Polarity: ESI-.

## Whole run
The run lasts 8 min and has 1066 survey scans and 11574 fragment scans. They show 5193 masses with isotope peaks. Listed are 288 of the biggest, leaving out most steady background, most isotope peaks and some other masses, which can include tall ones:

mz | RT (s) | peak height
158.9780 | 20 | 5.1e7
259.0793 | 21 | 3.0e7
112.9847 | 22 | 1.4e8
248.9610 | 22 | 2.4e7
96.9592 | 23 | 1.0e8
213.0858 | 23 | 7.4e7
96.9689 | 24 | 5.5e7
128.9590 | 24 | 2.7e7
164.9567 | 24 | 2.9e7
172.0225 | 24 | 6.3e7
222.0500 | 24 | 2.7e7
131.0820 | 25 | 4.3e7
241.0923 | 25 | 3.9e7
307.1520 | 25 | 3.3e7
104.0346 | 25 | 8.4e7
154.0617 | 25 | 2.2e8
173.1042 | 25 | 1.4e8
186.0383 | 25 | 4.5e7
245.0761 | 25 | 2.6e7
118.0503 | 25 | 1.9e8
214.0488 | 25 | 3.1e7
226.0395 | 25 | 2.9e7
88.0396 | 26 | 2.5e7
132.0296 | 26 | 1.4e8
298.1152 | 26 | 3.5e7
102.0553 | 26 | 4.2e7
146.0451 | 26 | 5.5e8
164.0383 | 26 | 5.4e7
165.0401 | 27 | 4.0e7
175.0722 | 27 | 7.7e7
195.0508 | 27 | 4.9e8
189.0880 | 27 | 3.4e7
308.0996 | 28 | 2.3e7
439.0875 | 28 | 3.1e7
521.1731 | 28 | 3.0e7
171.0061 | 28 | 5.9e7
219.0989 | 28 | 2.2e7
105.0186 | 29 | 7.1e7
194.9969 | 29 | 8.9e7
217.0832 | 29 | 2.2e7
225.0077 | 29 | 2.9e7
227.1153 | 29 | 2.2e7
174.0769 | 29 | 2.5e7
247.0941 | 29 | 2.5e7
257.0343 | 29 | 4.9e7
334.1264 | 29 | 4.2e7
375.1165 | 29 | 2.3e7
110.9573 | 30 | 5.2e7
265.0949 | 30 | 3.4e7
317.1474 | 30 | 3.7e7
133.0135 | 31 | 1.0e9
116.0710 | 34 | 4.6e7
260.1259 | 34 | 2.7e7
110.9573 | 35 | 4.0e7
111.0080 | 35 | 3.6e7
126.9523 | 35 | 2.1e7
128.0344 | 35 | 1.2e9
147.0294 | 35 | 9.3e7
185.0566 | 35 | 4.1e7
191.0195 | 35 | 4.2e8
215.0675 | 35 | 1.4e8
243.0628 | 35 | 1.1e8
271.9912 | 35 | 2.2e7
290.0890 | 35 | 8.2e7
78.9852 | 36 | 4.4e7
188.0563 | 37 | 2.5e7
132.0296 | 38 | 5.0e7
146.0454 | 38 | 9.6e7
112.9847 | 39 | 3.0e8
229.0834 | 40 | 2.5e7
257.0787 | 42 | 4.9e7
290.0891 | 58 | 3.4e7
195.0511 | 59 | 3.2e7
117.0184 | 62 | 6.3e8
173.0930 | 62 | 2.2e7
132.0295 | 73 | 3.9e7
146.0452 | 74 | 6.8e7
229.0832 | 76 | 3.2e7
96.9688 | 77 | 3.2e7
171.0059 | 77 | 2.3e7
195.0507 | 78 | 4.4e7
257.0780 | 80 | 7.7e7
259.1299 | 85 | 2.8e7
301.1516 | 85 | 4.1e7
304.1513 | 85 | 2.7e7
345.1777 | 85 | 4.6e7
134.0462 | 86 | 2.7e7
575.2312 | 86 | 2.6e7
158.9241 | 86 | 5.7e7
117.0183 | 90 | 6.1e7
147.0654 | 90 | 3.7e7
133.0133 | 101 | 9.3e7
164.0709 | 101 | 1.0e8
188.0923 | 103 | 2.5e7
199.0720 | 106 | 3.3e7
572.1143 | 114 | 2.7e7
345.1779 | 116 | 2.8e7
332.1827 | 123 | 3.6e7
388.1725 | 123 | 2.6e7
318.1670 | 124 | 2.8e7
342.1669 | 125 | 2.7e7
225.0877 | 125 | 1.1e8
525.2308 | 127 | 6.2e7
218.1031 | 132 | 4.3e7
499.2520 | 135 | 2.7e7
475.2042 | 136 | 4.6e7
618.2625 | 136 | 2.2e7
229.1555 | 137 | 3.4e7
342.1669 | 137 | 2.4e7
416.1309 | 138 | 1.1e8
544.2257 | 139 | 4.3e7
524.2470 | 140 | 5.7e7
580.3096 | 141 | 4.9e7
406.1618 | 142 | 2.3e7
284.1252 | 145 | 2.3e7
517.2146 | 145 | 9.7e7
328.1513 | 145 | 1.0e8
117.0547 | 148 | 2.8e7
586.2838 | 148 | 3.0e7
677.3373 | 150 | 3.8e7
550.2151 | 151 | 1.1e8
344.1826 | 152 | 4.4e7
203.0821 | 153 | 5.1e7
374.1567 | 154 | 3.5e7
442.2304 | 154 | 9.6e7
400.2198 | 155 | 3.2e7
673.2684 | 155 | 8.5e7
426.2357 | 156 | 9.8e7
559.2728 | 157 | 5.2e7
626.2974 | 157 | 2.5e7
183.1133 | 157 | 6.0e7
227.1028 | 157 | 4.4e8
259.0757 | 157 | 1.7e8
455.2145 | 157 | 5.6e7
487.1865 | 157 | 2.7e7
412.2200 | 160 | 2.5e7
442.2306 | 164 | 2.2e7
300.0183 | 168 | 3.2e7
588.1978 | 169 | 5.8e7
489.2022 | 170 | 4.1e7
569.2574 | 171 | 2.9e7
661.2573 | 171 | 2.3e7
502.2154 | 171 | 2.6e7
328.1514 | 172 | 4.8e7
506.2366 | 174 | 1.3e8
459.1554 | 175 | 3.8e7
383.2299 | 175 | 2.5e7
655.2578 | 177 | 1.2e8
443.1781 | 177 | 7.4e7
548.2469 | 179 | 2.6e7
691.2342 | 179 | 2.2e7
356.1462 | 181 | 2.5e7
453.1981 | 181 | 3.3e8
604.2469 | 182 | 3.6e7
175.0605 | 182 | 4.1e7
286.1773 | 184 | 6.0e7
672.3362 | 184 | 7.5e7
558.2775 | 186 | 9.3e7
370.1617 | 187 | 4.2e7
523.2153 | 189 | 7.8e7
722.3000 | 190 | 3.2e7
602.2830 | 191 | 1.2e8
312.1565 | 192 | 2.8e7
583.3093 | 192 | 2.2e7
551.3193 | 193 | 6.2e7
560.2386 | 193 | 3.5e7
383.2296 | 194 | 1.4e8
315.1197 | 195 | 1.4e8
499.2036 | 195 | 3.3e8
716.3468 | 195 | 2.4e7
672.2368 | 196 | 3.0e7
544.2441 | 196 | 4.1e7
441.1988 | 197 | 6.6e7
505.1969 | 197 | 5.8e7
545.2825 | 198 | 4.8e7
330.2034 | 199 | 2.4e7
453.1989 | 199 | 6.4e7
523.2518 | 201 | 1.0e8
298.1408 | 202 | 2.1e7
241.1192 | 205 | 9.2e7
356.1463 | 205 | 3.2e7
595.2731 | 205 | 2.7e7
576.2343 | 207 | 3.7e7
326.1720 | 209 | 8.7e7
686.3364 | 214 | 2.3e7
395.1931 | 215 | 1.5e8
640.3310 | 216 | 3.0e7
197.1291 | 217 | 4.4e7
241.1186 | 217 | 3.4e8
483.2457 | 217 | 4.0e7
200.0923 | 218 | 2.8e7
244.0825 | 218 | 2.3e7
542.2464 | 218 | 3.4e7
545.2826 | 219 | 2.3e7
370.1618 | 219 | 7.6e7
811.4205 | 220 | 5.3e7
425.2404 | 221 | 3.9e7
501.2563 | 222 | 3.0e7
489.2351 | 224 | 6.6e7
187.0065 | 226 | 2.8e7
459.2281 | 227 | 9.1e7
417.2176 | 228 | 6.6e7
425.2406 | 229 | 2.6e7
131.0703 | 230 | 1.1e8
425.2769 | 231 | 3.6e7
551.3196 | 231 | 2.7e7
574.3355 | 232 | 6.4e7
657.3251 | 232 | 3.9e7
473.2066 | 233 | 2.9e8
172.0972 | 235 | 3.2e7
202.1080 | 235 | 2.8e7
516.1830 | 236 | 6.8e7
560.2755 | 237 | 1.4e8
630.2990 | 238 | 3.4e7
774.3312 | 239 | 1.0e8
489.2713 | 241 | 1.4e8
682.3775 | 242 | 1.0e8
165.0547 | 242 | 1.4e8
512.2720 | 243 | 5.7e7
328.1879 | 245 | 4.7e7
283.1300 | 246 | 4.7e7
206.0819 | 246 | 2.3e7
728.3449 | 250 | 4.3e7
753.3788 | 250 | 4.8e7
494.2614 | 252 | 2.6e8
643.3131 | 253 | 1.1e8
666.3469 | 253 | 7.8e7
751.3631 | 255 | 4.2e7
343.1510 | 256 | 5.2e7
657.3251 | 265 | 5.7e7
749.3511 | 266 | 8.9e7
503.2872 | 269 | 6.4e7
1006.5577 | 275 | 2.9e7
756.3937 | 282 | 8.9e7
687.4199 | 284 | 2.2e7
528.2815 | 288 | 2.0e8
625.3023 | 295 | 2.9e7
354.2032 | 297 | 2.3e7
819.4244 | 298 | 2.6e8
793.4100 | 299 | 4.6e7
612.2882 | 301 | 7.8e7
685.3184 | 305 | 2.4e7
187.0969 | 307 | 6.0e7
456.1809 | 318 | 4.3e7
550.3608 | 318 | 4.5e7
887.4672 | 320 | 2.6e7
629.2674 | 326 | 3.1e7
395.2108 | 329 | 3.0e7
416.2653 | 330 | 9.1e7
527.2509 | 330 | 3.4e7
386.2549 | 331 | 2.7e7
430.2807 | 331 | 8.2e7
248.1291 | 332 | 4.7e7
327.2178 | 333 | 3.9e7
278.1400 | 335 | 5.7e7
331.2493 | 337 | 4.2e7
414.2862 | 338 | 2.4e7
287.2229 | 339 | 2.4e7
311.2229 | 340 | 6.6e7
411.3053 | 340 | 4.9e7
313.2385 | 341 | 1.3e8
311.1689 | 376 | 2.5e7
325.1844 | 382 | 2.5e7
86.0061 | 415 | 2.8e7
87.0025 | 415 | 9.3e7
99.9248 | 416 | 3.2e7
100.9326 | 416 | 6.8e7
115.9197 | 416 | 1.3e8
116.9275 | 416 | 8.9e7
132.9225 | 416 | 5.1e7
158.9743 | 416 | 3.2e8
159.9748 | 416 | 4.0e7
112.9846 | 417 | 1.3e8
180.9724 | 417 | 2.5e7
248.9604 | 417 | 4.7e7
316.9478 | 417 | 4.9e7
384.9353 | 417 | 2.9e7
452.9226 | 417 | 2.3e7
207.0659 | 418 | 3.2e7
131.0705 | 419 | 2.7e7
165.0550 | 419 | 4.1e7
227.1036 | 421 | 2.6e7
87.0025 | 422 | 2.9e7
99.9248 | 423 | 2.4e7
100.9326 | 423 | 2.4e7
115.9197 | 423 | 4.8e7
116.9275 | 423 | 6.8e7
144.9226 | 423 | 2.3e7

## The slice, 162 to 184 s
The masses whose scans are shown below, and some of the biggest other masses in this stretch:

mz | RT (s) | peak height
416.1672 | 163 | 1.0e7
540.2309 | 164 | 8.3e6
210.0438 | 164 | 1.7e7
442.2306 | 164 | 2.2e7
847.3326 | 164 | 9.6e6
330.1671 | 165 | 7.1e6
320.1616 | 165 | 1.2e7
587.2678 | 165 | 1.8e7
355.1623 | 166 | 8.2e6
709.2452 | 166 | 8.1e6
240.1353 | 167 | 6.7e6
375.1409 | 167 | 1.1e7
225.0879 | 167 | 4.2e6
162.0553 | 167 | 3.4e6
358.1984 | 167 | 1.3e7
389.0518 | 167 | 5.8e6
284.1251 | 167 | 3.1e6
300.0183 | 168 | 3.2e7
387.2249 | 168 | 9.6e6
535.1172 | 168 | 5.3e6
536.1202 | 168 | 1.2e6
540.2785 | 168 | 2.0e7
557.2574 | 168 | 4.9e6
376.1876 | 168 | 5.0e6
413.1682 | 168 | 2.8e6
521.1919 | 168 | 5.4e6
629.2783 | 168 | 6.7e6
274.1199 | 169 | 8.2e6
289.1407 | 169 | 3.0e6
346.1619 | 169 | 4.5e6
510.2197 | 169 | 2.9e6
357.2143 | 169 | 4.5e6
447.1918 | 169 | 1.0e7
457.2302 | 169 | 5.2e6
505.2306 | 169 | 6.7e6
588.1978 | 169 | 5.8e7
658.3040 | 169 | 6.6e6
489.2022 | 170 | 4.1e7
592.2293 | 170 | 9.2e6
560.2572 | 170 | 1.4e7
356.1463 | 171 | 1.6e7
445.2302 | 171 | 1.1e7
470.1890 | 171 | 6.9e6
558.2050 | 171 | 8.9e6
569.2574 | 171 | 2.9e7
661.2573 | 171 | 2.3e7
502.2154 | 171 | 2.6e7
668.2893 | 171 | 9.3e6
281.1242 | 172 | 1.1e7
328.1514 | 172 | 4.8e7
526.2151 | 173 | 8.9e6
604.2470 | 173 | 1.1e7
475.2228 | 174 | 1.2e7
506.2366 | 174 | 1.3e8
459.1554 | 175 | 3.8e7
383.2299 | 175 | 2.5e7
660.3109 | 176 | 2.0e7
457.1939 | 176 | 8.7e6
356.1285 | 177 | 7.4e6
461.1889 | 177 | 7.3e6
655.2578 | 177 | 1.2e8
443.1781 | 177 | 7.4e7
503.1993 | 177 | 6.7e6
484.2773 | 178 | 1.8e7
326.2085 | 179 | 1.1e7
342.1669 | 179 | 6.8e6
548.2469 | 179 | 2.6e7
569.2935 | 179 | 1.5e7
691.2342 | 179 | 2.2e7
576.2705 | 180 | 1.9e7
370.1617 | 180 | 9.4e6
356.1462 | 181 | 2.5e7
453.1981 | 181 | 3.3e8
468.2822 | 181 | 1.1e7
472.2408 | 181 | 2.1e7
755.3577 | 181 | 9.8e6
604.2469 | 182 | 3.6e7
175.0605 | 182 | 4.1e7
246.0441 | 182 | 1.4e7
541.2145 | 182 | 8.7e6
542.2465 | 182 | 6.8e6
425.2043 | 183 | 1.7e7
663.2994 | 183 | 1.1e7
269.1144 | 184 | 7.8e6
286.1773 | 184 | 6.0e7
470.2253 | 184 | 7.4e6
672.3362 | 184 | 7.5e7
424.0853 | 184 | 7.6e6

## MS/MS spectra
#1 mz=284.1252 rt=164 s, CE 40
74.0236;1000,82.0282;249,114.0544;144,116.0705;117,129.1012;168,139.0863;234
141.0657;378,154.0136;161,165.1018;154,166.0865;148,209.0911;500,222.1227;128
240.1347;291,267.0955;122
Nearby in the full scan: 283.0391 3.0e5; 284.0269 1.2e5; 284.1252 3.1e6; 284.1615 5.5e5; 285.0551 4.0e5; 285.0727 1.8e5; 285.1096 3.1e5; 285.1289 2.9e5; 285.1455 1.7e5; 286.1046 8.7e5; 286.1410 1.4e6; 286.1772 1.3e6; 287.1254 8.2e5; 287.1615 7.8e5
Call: Likely formula C12H19N3O5 ([M-H]-, ion C12H18N3O5-). (p = 0.97).
Peaks:
  267.0955 C12H15N2O5-
  240.1347 C11H18N3O3-
  222.1227 C11H16N3O2-
  209.0911 C10H13N2O3-
  166.0865 C9H12NO2-
  165.1018 C9H13N2O-
  154.0136 C6H4NO4-
  141.0657 C6H9N2O2-
  139.0863 C7H11N2O-
  129.1012 C6H13N2O-
  116.0705 C5H10NO2-
  114.0544 C5H8NO2-
  82.0282 C4H4NO-
  74.0236 C2H4NO2-
Ranked candidates for C12H19N3O5 [M-H]-:
  CC(C)C(NC(=O)C1CCC(=O)N1)C(=O)NCC(=O)O (in silico): 0.20
  none of these: 0.80

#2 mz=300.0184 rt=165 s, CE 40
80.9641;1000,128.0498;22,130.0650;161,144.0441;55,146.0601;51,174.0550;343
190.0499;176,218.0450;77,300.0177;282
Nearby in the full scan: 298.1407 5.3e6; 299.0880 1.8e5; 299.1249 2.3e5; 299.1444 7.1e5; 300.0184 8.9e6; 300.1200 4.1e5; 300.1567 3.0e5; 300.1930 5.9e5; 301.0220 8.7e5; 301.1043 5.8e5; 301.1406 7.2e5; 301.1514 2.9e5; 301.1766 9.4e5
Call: Likely formula C11H11NO7S ([M-H]-, ion C11H10NO7S-). (p = 0.92).
Peaks:
  300.0177 C11H10NO7S- precursor
  218.0450 C11H8NO4-
  190.0499 C10H8NO3-
  174.0550 C10H8NO2-
  146.0601 C9H8NO-
  144.0441 C9H6NO-
  130.0650 C9H8N-
  80.9641 HO3S-

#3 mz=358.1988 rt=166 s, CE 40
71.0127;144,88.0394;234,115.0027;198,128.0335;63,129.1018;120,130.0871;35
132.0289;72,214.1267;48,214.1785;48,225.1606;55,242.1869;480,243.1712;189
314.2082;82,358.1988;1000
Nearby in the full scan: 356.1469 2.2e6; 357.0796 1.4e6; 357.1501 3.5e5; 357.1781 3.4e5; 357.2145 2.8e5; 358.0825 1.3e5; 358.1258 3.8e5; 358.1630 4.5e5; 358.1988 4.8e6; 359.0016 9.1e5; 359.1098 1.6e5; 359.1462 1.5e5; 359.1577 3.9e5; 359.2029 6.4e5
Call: Precursor loses CO2 to 314.2082. By mass alone: 130.0871 C6H12NO2-, 115.0027 C4H3O4-, 88.0394 C3H6NO2-, 71.0127 C3H3O2-. Tentative formulas, best first: C16H28N3O6- 0.25.

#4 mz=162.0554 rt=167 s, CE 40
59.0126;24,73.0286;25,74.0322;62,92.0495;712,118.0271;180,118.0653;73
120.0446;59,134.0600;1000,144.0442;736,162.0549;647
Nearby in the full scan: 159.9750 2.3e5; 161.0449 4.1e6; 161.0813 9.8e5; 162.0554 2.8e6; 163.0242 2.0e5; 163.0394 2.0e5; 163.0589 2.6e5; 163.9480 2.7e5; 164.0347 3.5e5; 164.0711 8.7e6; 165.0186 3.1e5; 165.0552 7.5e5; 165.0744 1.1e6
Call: Ion formula C9H8NO2-; adduct and structure open. (p = 1.00).
Peaks:
  162.0549 C9H8NO2- precursor
  144.0442 C9H6NO-
  134.0600 C8H8NO-
  120.0446 C7H6NO-
  118.0653 C8H8N-
  92.0495 C6H6N-

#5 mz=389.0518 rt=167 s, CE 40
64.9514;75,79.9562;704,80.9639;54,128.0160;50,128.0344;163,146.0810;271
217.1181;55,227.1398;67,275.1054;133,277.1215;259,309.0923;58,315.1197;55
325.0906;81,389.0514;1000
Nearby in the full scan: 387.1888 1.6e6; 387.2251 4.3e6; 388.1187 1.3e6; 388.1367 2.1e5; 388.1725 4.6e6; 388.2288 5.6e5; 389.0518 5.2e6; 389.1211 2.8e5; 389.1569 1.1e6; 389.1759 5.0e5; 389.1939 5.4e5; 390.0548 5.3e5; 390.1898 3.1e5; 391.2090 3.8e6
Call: By mass alone: 146.0810 C6H12NO3-, 128.0344 C5H6NO3-.

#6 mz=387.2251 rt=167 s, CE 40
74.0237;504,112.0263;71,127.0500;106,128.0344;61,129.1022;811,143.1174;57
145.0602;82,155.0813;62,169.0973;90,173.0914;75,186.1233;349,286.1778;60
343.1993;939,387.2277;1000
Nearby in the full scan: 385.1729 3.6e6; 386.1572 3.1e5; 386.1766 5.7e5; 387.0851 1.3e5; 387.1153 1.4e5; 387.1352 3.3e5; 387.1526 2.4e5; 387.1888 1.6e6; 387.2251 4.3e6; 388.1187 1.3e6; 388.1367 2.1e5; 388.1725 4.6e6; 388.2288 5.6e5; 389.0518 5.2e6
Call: By mass alone: 128.0344 C5H6NO3-, 74.0237 C2H4NO2-. Tentative formulas, best first: C17H31N4O6- 0.10.

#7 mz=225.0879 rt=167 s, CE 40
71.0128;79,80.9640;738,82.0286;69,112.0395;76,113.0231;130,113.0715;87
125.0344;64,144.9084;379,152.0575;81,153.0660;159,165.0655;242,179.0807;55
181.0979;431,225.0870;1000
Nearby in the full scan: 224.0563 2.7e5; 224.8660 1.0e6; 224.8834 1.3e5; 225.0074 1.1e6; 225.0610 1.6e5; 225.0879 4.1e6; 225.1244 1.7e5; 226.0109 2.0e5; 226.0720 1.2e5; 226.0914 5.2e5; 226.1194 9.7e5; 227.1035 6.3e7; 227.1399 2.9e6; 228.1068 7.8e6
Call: Ion formula C10H13N2O4-; adduct and structure open. (p = 0.94).
Peaks:
  225.0870 C10H13N2O4- precursor
  181.0979 C9H13N2O2-
  179.0807 C9H11N2O2-
  165.0655 C8H9N2O2-
  153.0660 C7H9N2O2-
  125.0344 C5H5N2O2-
  113.0715 C5H9N2O-
  113.0231 C5H5O3-
  112.0395 C5H6NO2-
  82.0286 C4H4NO-
  71.0128 C3H3O2-

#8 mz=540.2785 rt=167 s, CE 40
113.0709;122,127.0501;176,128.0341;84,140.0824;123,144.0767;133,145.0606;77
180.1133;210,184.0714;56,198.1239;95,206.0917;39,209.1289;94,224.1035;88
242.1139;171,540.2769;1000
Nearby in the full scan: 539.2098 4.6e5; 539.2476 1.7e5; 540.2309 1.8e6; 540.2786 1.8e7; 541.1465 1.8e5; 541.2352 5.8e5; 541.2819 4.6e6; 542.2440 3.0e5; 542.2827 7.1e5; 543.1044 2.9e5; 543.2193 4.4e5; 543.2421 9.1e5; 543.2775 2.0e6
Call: By mass alone: 128.0341 C5H6NO3-, 113.0709 C5H9N2O-.

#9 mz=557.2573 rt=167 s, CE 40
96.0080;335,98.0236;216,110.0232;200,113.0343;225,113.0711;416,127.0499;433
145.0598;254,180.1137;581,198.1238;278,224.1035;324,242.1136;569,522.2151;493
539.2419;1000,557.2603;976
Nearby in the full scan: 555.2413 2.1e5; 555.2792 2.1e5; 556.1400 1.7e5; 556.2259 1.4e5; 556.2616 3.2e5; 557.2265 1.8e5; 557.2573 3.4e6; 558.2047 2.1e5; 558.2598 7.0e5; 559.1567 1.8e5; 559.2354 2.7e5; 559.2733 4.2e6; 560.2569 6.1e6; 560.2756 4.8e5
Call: Precursor loses H2O to 539.2419, H2O + NH3 to 522.2151. By mass alone: 145.0598 C5H9N2O3-, 113.0711 C5H9N2O-, 98.0236 C4H4NO2-, 96.0080 C4H2NO2-.

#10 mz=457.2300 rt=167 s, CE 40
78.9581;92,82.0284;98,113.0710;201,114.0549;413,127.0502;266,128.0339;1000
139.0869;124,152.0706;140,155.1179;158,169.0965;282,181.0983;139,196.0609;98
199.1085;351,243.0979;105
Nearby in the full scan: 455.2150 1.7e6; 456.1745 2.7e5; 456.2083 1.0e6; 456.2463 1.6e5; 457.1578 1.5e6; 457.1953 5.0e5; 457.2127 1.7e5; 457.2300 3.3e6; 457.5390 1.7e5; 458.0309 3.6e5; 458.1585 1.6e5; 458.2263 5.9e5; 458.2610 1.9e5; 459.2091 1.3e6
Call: By mass alone: 128.0339 C5H6NO3-, 114.0549 C5H8NO2-, 113.0710 C5H9N2O-.

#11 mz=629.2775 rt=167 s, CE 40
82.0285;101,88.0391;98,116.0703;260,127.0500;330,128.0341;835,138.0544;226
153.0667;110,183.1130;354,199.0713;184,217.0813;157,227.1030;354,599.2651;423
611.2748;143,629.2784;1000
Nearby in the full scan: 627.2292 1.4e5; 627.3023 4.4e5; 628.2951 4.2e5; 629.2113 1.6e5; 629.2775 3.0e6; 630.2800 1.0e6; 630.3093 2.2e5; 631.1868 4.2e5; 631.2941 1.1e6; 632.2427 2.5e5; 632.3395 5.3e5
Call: Precursor loses CH2O to 599.2651. By mass alone: 128.0341 C5H6NO3-, 116.0703 C5H10NO2-, 88.0391 C3H6NO2-.

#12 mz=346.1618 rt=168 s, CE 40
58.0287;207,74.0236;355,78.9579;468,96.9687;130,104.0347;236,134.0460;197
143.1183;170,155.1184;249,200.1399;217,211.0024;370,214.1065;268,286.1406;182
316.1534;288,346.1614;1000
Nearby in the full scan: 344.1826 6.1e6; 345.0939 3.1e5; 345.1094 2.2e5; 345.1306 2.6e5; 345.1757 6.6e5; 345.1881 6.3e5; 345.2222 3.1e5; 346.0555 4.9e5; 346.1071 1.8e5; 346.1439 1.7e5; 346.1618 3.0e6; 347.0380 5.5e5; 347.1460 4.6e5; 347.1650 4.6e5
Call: Best ion formula, uncertain: C14H24N3O7-. Another ion of the same compound would help confirm this. (p = 0.83).
Peaks:
  346.1614 C14H24N3O7- precursor
  214.1065 C10H16NO4-
  155.1184 C8H15N2O-
  143.1183 C7H15N2O-
  134.0460 C4H8NO4-
  104.0347 C3H6NO3-
  74.0236 C2H4NO2-
  58.0287 C2H4NO-

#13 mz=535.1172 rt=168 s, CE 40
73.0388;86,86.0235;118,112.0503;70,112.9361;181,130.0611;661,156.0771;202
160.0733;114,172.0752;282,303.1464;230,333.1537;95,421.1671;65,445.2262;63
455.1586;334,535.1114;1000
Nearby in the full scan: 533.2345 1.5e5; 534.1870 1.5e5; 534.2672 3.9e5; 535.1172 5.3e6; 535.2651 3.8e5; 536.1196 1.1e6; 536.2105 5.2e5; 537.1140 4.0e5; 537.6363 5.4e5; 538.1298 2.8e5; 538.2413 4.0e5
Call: Precursor loses SO3 to 455.1586. By mass alone: 86.0235 C3H4NO2-, 73.0388 C2H5N2O-. Tentative formulas, best first: C19H27N4O10S2- 0.17; C20H23N8O6S2- 0.08.

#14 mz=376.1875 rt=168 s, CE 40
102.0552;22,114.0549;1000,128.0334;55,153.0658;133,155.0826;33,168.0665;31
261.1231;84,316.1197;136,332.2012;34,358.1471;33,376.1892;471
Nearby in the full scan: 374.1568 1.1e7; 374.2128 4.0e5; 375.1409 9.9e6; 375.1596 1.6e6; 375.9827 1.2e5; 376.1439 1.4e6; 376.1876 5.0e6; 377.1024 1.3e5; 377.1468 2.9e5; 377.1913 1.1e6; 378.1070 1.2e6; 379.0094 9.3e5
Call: [M-H]- of C19H27N3O5; a weak lead is Tyr-Val-Pro, CC(C)C(NC(=O)C(N)Cc1ccc(O)cc1)C(=O)N1CCCC1C(=O)O or something close to it. (p = 0.51).
Peaks:
  261.1231 C14H17N2O3-
  153.0658 C7H9N2O2-
  128.0334 C5H6NO3-
  114.0549 C5H8NO2-
Ranked candidates for C19H27N3O5 [M-H]-:
  Tyr-Val-Pro, CC(C)C(NC(=O)C(N)Cc1ccc(O)cc1)C(=O)N1CCCC1C(=O)O: 0.21
  Val-Tyr-Pro, CC(C)C(N)C(=O)NC(Cc1ccc(O)cc1)C(=O)N1CCCC1C(=O)O: 0.05
  none of these: 0.74

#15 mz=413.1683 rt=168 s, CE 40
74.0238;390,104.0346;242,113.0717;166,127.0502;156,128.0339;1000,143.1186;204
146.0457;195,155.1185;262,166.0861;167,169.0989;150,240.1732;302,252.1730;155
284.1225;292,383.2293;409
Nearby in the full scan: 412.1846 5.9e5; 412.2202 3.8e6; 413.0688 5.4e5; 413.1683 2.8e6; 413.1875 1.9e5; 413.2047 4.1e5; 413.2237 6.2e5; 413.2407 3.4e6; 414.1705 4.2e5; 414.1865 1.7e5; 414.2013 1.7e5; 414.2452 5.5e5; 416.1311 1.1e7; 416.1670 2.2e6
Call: By mass alone: 155.1185 C8H15N2O-, 143.1186 C7H15N2O-, 113.0717 C5H9N2O-, 104.0346 C3H6NO3-, 74.0238 C2H4NO2-. The spectrum may be mixed.

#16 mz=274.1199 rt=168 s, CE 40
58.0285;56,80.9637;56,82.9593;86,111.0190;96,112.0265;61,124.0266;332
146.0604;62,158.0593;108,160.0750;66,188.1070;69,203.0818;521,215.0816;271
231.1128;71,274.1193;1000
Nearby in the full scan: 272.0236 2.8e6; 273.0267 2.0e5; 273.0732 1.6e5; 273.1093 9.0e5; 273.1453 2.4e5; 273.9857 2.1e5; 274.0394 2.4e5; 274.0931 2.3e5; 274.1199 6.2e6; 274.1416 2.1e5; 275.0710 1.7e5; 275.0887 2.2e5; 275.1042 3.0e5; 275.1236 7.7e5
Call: [M-H]- of C14H17N3O3; a weak lead is Cyclo(S-Phe-S-Gln), NC(=O)CCC1NC(=O)C(Cc2ccccc2)NC1=O or something close to it. (p = 0.69).
Peaks:
  274.1193 C14H16N3O3- precursor
  231.1128 C13H15N2O2-
  215.0816 C12H11N2O2-
  203.0818 C11H11N2O2-
  188.1070 C12H14NO-
  160.0750 C10H10NO-
  158.0593 C10H8NO-
  146.0604 C9H8NO-
  111.0190 C4H3N2O2-
  58.0285 C2H4NO-

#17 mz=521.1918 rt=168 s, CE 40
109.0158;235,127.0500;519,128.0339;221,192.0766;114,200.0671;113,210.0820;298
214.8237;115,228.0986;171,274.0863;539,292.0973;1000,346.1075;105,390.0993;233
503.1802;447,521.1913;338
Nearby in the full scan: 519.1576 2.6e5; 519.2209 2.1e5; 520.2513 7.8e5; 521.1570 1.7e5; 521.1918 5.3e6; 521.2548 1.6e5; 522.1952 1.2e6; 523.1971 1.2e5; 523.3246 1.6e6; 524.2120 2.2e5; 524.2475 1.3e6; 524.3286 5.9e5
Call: Precursor loses H2O to 503.1802. Tentative formulas, best first: C28H29N2O8- 0.63. The first would be C28H30N2O8 as [M-H]-. Under C28H29N2O8-: assigned ions: 503.1802 C28H27N2O7-, 346.1075 C21H16NO4-, 292.0973 C18H14NO3-, 274.0863 C18H12NO2-, 128.0339 C5H6NO3-, 127.0500 C5H7N2O2-.

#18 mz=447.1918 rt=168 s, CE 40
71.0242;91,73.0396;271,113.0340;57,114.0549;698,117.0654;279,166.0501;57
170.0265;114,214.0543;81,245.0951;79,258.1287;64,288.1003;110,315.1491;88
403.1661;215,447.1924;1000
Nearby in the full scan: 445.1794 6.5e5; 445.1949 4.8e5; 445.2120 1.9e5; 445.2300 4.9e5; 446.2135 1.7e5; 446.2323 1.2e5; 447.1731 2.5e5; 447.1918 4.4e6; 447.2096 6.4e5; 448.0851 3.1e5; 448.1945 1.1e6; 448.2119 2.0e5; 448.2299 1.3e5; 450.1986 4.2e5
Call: Precursor loses C5H8O4 to 315.1491. By mass alone: 117.0654 C4H9N2O2-, 114.0549 C5H8NO2-, 113.0340 C4H5N2O2-, 73.0396 C2H5N2O-, 71.0242 C2H3N2O-.

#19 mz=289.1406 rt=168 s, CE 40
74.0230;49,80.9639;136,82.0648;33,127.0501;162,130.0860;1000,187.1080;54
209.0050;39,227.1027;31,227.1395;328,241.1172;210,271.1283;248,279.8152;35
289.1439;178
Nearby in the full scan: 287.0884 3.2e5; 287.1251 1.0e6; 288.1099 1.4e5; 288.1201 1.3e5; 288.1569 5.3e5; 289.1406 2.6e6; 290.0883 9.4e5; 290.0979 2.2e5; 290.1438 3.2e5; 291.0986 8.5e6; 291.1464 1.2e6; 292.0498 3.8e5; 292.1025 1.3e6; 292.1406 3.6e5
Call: Likely formula C12H22N2O6 ([M-H]-, ion C12H21N2O6-). (p = 0.83).
Peaks:
  271.1283 C12H19N2O5-
  241.1172 C11H17N2O4-
  227.1395 C11H19N2O3-
  187.1080 C8H15N2O3-
  130.0860 C6H12NO2-
  127.0501 C5H7N2O2-
  74.0230 C2H4NO2-

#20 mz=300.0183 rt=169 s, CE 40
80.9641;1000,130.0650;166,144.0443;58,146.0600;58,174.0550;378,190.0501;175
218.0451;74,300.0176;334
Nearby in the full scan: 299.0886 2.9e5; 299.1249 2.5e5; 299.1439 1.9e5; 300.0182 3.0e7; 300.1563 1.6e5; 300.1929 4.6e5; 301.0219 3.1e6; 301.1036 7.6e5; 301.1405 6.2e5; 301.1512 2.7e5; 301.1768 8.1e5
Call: Likely formula C11H11NO7S ([M-H]-, ion C11H10NO7S-). (p = 0.92).
Peaks:
  300.0176 C11H10NO7S- precursor
  218.0451 C11H8NO4-
  190.0501 C10H8NO3-
  174.0550 C10H8NO2-
  146.0600 C9H8NO-
  144.0443 C9H6NO-
  130.0650 C9H8N-
  80.9641 HO3S-

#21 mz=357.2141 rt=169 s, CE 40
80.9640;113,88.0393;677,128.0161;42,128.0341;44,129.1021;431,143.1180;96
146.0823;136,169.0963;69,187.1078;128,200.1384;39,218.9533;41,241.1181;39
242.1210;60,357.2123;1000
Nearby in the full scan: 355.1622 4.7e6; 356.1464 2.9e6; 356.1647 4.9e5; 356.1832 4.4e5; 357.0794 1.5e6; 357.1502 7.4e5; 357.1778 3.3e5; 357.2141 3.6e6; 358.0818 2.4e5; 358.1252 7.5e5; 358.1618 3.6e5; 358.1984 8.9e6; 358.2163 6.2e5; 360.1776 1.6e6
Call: Best ion formula, uncertain: C16H29N4O5-. Possibly formed in the source. (p = 0.78).
Peaks:
  357.2123 C16H29N4O5- precursor
  241.1181 C11H17N2O4-
  200.1384 C9H18N3O2-
  187.1078 C8H15N2O3-
  169.0963 C8H13N2O2-
  146.0823 C6H12NO3-
  143.1180 C7H15N2O-
  129.1021 C6H13N2O-
  128.0341 C5H6NO3-
  88.0393 C3H6NO2-

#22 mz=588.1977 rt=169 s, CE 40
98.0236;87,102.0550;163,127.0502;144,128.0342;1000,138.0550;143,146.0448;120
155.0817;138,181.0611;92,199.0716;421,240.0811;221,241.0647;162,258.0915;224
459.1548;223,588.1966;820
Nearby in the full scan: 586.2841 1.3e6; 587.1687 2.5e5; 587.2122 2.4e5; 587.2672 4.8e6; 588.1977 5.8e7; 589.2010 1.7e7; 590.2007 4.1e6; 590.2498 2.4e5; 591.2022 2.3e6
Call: Precursor loses C5H7NO3 to 459.1548. By mass alone: 128.0342 C5H6NO3-, 102.0550 C4H8NO2-, 98.0236 C4H4NO2-. Tentative formulas, best first: C31H30N3O9- 0.21.

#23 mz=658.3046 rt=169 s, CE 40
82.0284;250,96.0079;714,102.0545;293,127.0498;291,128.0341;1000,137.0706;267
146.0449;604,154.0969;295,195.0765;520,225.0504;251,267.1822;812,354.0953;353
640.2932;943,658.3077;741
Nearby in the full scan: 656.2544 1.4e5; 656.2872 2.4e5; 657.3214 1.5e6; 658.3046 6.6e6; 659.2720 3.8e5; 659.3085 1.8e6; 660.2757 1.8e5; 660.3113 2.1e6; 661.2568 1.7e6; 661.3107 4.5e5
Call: Precursor loses H2O to 640.2932. By mass alone: 128.0341 C5H6NO3-, 102.0545 C4H8NO2-.

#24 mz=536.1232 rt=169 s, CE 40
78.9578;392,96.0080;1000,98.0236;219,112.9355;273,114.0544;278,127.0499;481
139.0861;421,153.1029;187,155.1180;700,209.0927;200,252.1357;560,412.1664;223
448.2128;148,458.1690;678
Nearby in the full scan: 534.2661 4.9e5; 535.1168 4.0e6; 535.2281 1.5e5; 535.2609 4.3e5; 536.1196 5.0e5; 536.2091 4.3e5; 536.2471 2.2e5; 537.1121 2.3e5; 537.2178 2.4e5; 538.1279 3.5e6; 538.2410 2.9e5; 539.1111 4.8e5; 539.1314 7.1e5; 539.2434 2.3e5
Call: By mass alone: 153.1029 C8H13N2O-, 98.0236 C4H4NO2-, 96.0080 C4H2NO2-. The spectrum may be mixed.

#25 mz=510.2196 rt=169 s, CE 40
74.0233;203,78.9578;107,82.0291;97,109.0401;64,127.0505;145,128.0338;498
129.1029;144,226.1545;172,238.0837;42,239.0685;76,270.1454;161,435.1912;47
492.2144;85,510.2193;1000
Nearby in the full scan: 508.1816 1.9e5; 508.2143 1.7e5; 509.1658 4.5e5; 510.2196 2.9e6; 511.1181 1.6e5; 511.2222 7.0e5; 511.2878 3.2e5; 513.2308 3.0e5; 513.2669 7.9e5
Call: By mass alone: 82.0291 C4H4NO-, 74.0233 C2H4NO2-.

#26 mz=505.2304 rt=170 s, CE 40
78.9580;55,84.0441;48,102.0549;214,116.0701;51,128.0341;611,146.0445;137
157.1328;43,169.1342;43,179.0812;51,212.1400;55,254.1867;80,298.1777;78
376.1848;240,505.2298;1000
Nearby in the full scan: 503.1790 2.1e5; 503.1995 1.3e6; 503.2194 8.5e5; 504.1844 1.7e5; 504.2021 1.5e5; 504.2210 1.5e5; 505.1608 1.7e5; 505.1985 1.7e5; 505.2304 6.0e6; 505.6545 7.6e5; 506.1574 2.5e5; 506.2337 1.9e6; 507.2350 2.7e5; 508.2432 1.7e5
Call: Precursor loses C5H7NO3 to 376.1848. By mass alone: 169.1342 C9H17N2O-, 128.0341 C5H6NO3-, 116.0701 C5H10NO2-, 102.0549 C4H8NO2-. Tentative formulas, best first: C22H38N2O9P- 0.11.

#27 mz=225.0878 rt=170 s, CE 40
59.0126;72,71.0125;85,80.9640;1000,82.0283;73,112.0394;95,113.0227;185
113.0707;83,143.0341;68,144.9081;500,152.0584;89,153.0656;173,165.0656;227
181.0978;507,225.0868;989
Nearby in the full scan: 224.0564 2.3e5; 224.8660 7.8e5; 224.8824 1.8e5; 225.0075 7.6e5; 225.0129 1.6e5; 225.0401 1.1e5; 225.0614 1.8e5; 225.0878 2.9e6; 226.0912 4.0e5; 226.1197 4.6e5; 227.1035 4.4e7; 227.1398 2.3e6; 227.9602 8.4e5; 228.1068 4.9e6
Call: Ion formula C10H13N2O4-; adduct and structure open.

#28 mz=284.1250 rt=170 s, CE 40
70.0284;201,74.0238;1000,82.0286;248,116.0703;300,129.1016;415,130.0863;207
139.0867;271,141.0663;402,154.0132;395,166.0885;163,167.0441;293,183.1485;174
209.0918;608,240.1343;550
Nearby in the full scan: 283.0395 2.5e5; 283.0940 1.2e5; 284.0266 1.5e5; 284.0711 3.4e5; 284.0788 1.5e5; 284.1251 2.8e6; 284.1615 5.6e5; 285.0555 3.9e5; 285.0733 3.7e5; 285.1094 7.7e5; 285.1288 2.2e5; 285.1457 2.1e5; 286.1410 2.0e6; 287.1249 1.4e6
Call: Likely formula C12H19N3O5 ([M-H]-, ion C12H18N3O5-). (p = 0.94).
Peaks:
  240.1343 C11H18N3O3-
  209.0918 C10H13N2O3-
  167.0441 C7H7N2O3-
  154.0132 C6H4NO4-
  141.0663 C6H9N2O2-
  139.0867 C7H11N2O-
  130.0863 C6H12NO2-
  129.1016 C6H13N2O-
  116.0703 C5H10NO2-
  82.0286 C4H4NO-
  74.0238 C2H4NO2-
  70.0284 C3H4NO-
Ranked candidates for C12H19N3O5 [M-H]-:
  CC(C)C(NC(=O)C1CCC(=O)N1)C(=O)NCC(=O)O (in silico): 0.20
  none of these: 0.80

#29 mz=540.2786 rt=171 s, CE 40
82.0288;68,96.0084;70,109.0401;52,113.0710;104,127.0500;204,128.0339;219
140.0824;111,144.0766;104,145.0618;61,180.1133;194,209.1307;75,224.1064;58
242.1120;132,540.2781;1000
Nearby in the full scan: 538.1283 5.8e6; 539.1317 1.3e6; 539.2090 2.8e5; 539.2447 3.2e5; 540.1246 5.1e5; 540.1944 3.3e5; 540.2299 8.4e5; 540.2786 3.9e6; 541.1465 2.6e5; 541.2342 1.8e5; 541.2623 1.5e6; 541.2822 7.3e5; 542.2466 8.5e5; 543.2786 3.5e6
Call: By mass alone: 128.0339 C5H6NO3-, 113.0710 C5H9N2O-, 96.0084 C4H2NO2-, 82.0288 C4H4NO-.

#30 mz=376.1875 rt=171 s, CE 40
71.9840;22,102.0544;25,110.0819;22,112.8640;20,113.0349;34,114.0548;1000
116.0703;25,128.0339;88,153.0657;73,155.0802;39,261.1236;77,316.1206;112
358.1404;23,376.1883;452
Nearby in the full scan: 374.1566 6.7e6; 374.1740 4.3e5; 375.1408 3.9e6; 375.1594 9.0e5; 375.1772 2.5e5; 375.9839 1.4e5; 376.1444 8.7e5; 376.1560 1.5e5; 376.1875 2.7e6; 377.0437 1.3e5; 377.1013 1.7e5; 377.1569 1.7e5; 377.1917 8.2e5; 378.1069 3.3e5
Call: [M-H]- of C19H27N3O5; a weak lead is Tyr-Val-Pro, CC(C)C(NC(=O)C(N)Cc1ccc(O)cc1)C(=O)N1CCCC1C(=O)O or something close to it. (p = 0.51).
Peaks:
  376.1883 C19H26N3O5- precursor
  261.1236 C14H17N2O3-
  153.0657 C7H9N2O2-
  128.0339 C5H6NO3-
  114.0548 C5H8NO2-
Ranked candidates for C19H27N3O5 [M-H]-:
  Tyr-Val-Pro, CC(C)C(NC(=O)C(N)Cc1ccc(O)cc1)C(=O)N1CCCC1C(=O)O: 0.21
  Val-Tyr-Pro, CC(C)C(N)C(=O)NC(Cc1ccc(O)cc1)C(=O)N1CCCC1C(=O)O: 0.05
  none of these: 0.74

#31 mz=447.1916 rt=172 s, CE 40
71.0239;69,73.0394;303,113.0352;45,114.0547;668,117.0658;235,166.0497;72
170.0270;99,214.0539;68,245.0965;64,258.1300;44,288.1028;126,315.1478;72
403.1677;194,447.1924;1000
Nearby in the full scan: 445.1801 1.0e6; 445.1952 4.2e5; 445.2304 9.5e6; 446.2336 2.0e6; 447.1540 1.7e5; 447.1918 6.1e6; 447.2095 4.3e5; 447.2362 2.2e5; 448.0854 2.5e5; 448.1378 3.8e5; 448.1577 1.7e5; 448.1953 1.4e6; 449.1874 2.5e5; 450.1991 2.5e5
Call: Precursor loses C5H8O4 to 315.1478. By mass alone: 73.0394 C2H5N2O-, 71.0239 C2H3N2O-.

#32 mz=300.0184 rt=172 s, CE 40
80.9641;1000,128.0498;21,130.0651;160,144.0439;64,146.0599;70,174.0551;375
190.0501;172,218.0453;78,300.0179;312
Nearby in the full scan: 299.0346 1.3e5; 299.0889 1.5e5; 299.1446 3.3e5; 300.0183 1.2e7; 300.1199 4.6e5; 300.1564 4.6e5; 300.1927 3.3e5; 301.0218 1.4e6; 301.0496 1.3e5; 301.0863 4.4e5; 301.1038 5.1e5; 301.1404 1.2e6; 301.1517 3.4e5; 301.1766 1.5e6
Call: Likely formula C11H11NO7S ([M-H]-, ion C11H10NO7S-). (p = 0.92).
Peaks:
  300.0179 C11H10NO7S- precursor
  218.0453 C11H8NO4-
  190.0501 C10H8NO3-
  174.0551 C10H8NO2-
  146.0599 C9H8NO-
  144.0439 C9H6NO-
  130.0651 C9H8N-
  80.9641 HO3S-

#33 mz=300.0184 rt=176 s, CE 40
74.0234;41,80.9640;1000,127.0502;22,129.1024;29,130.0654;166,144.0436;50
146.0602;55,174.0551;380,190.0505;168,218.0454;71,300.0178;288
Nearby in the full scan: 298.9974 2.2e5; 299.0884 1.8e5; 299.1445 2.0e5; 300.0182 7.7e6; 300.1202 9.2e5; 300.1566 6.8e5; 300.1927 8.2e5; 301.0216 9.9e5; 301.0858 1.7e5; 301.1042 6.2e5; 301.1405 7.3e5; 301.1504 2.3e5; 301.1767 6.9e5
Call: Likely formula C11H11NO7S ([M-H]-, ion C11H10NO7S-). (p = 0.92).
Peaks:
  300.0178 C11H10NO7S- precursor
  218.0454 C11H8NO4-
  190.0505 C10H8NO3-
  174.0551 C10H8NO2-
  146.0602 C9H8NO-
  144.0436 C9H6NO-
  130.0654 C9H8N-
  80.9640 HO3S-
  74.0234 C2H4NO2-

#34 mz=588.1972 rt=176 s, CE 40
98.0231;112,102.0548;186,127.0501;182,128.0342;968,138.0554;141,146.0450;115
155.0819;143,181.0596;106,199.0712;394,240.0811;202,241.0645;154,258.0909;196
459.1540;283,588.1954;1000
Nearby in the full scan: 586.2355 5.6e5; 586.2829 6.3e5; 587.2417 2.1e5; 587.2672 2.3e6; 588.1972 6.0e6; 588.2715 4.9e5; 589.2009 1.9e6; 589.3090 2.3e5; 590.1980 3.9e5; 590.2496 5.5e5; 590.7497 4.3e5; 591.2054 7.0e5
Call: Precursor loses C5H7NO3 to 459.1540. By mass alone: 128.0342 C5H6NO3-, 102.0548 C4H8NO2-.

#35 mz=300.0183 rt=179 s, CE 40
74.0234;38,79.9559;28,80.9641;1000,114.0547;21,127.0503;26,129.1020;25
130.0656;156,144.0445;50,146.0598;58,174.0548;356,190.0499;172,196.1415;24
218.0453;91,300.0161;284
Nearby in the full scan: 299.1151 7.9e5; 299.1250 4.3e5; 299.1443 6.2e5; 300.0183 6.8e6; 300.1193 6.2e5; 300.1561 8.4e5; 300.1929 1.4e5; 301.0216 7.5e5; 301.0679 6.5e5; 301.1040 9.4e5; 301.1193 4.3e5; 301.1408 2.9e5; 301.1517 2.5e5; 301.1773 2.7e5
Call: Likely formula C11H11NO7S ([M-H]-, ion C11H10NO7S-). (p = 0.92).
Peaks:
  300.0161 C11H10NO7S- precursor
  218.0453 C11H8NO4-
  190.0499 C10H8NO3-
  174.0548 C10H8NO2-
  146.0598 C9H8NO-
  144.0445 C9H6NO-
  130.0656 C9H8N-
  80.9641 HO3S-

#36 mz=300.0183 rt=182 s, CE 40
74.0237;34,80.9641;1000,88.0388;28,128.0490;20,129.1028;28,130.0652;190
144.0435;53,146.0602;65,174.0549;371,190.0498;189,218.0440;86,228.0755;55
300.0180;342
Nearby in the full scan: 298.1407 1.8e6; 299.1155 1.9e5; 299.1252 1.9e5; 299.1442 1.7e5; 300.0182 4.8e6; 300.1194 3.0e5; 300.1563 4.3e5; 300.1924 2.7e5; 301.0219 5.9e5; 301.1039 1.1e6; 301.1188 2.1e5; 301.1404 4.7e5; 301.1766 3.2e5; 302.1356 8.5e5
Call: Likely formula C11H11NO7S ([M-H]-, ion C11H10NO7S-). (p = 0.92).
Peaks:
  300.0180 C11H10NO7S- precursor
  218.0440 C11H8NO4-
  190.0498 C10H8NO3-
  174.0549 C10H8NO2-
  146.0602 C9H8NO-
  144.0435 C9H6NO-
  130.0652 C9H8N-
  80.9641 HO3S-

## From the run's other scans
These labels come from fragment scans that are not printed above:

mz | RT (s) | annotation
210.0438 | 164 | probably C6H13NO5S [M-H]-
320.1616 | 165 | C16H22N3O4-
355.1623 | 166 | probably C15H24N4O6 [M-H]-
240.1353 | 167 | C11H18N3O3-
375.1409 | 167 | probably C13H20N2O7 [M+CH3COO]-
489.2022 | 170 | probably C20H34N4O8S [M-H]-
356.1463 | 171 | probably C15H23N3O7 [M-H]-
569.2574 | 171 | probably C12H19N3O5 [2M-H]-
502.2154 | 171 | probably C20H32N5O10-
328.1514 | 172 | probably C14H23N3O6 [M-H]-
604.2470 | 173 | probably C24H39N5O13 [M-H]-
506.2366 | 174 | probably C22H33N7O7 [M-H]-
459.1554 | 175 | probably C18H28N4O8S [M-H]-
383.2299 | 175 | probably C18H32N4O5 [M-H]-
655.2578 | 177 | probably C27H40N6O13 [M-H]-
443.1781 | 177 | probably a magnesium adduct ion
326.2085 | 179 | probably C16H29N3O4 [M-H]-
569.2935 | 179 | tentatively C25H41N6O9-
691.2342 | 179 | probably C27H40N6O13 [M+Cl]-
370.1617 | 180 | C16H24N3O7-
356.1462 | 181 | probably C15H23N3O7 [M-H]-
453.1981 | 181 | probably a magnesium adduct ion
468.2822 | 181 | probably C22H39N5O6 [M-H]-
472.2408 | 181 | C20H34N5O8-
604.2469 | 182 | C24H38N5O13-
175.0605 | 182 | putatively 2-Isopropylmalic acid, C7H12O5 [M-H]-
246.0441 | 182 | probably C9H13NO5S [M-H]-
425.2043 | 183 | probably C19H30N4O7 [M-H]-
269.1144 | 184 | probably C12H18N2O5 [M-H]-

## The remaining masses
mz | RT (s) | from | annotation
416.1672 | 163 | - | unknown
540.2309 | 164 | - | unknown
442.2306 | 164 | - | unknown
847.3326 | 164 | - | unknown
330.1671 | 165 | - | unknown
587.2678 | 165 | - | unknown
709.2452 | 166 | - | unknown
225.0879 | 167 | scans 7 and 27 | C10H13N2O4-
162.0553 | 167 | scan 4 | C9H8NO2-
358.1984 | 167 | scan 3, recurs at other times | unknown (perhaps background, or a peak's tail)
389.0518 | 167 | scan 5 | unknown
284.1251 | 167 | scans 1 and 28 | probably C12H19N3O5 [M-H]-
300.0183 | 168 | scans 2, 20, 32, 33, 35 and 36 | probably C11H11NO7S [M-H]-
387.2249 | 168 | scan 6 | unknown
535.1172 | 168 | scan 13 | unknown
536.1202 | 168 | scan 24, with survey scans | probably an isotope peak of 535.1172
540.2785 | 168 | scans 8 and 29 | unknown
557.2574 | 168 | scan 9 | unknown
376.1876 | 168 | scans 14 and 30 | tentatively Tyr-Val-Pro or an isomer, C19H27N3O5 [M-H]-
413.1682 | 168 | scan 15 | unknown
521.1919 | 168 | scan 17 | unknown
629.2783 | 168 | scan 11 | unknown
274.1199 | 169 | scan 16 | tentatively Cyclo(S-Phe-S-Gln) or an isomer, C14H17N3O3 [M-H]-
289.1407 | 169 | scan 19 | probably C12H22N2O6 [M-H]-
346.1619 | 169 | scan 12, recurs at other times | tentatively C14H24N3O7- (perhaps background, or a peak's tail)
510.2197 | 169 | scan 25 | unknown
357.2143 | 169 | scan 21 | tentatively C16H29N4O5-
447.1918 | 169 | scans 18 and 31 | unknown
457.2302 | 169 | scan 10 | unknown
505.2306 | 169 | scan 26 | unknown
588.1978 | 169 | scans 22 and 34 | unknown
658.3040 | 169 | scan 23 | unknown
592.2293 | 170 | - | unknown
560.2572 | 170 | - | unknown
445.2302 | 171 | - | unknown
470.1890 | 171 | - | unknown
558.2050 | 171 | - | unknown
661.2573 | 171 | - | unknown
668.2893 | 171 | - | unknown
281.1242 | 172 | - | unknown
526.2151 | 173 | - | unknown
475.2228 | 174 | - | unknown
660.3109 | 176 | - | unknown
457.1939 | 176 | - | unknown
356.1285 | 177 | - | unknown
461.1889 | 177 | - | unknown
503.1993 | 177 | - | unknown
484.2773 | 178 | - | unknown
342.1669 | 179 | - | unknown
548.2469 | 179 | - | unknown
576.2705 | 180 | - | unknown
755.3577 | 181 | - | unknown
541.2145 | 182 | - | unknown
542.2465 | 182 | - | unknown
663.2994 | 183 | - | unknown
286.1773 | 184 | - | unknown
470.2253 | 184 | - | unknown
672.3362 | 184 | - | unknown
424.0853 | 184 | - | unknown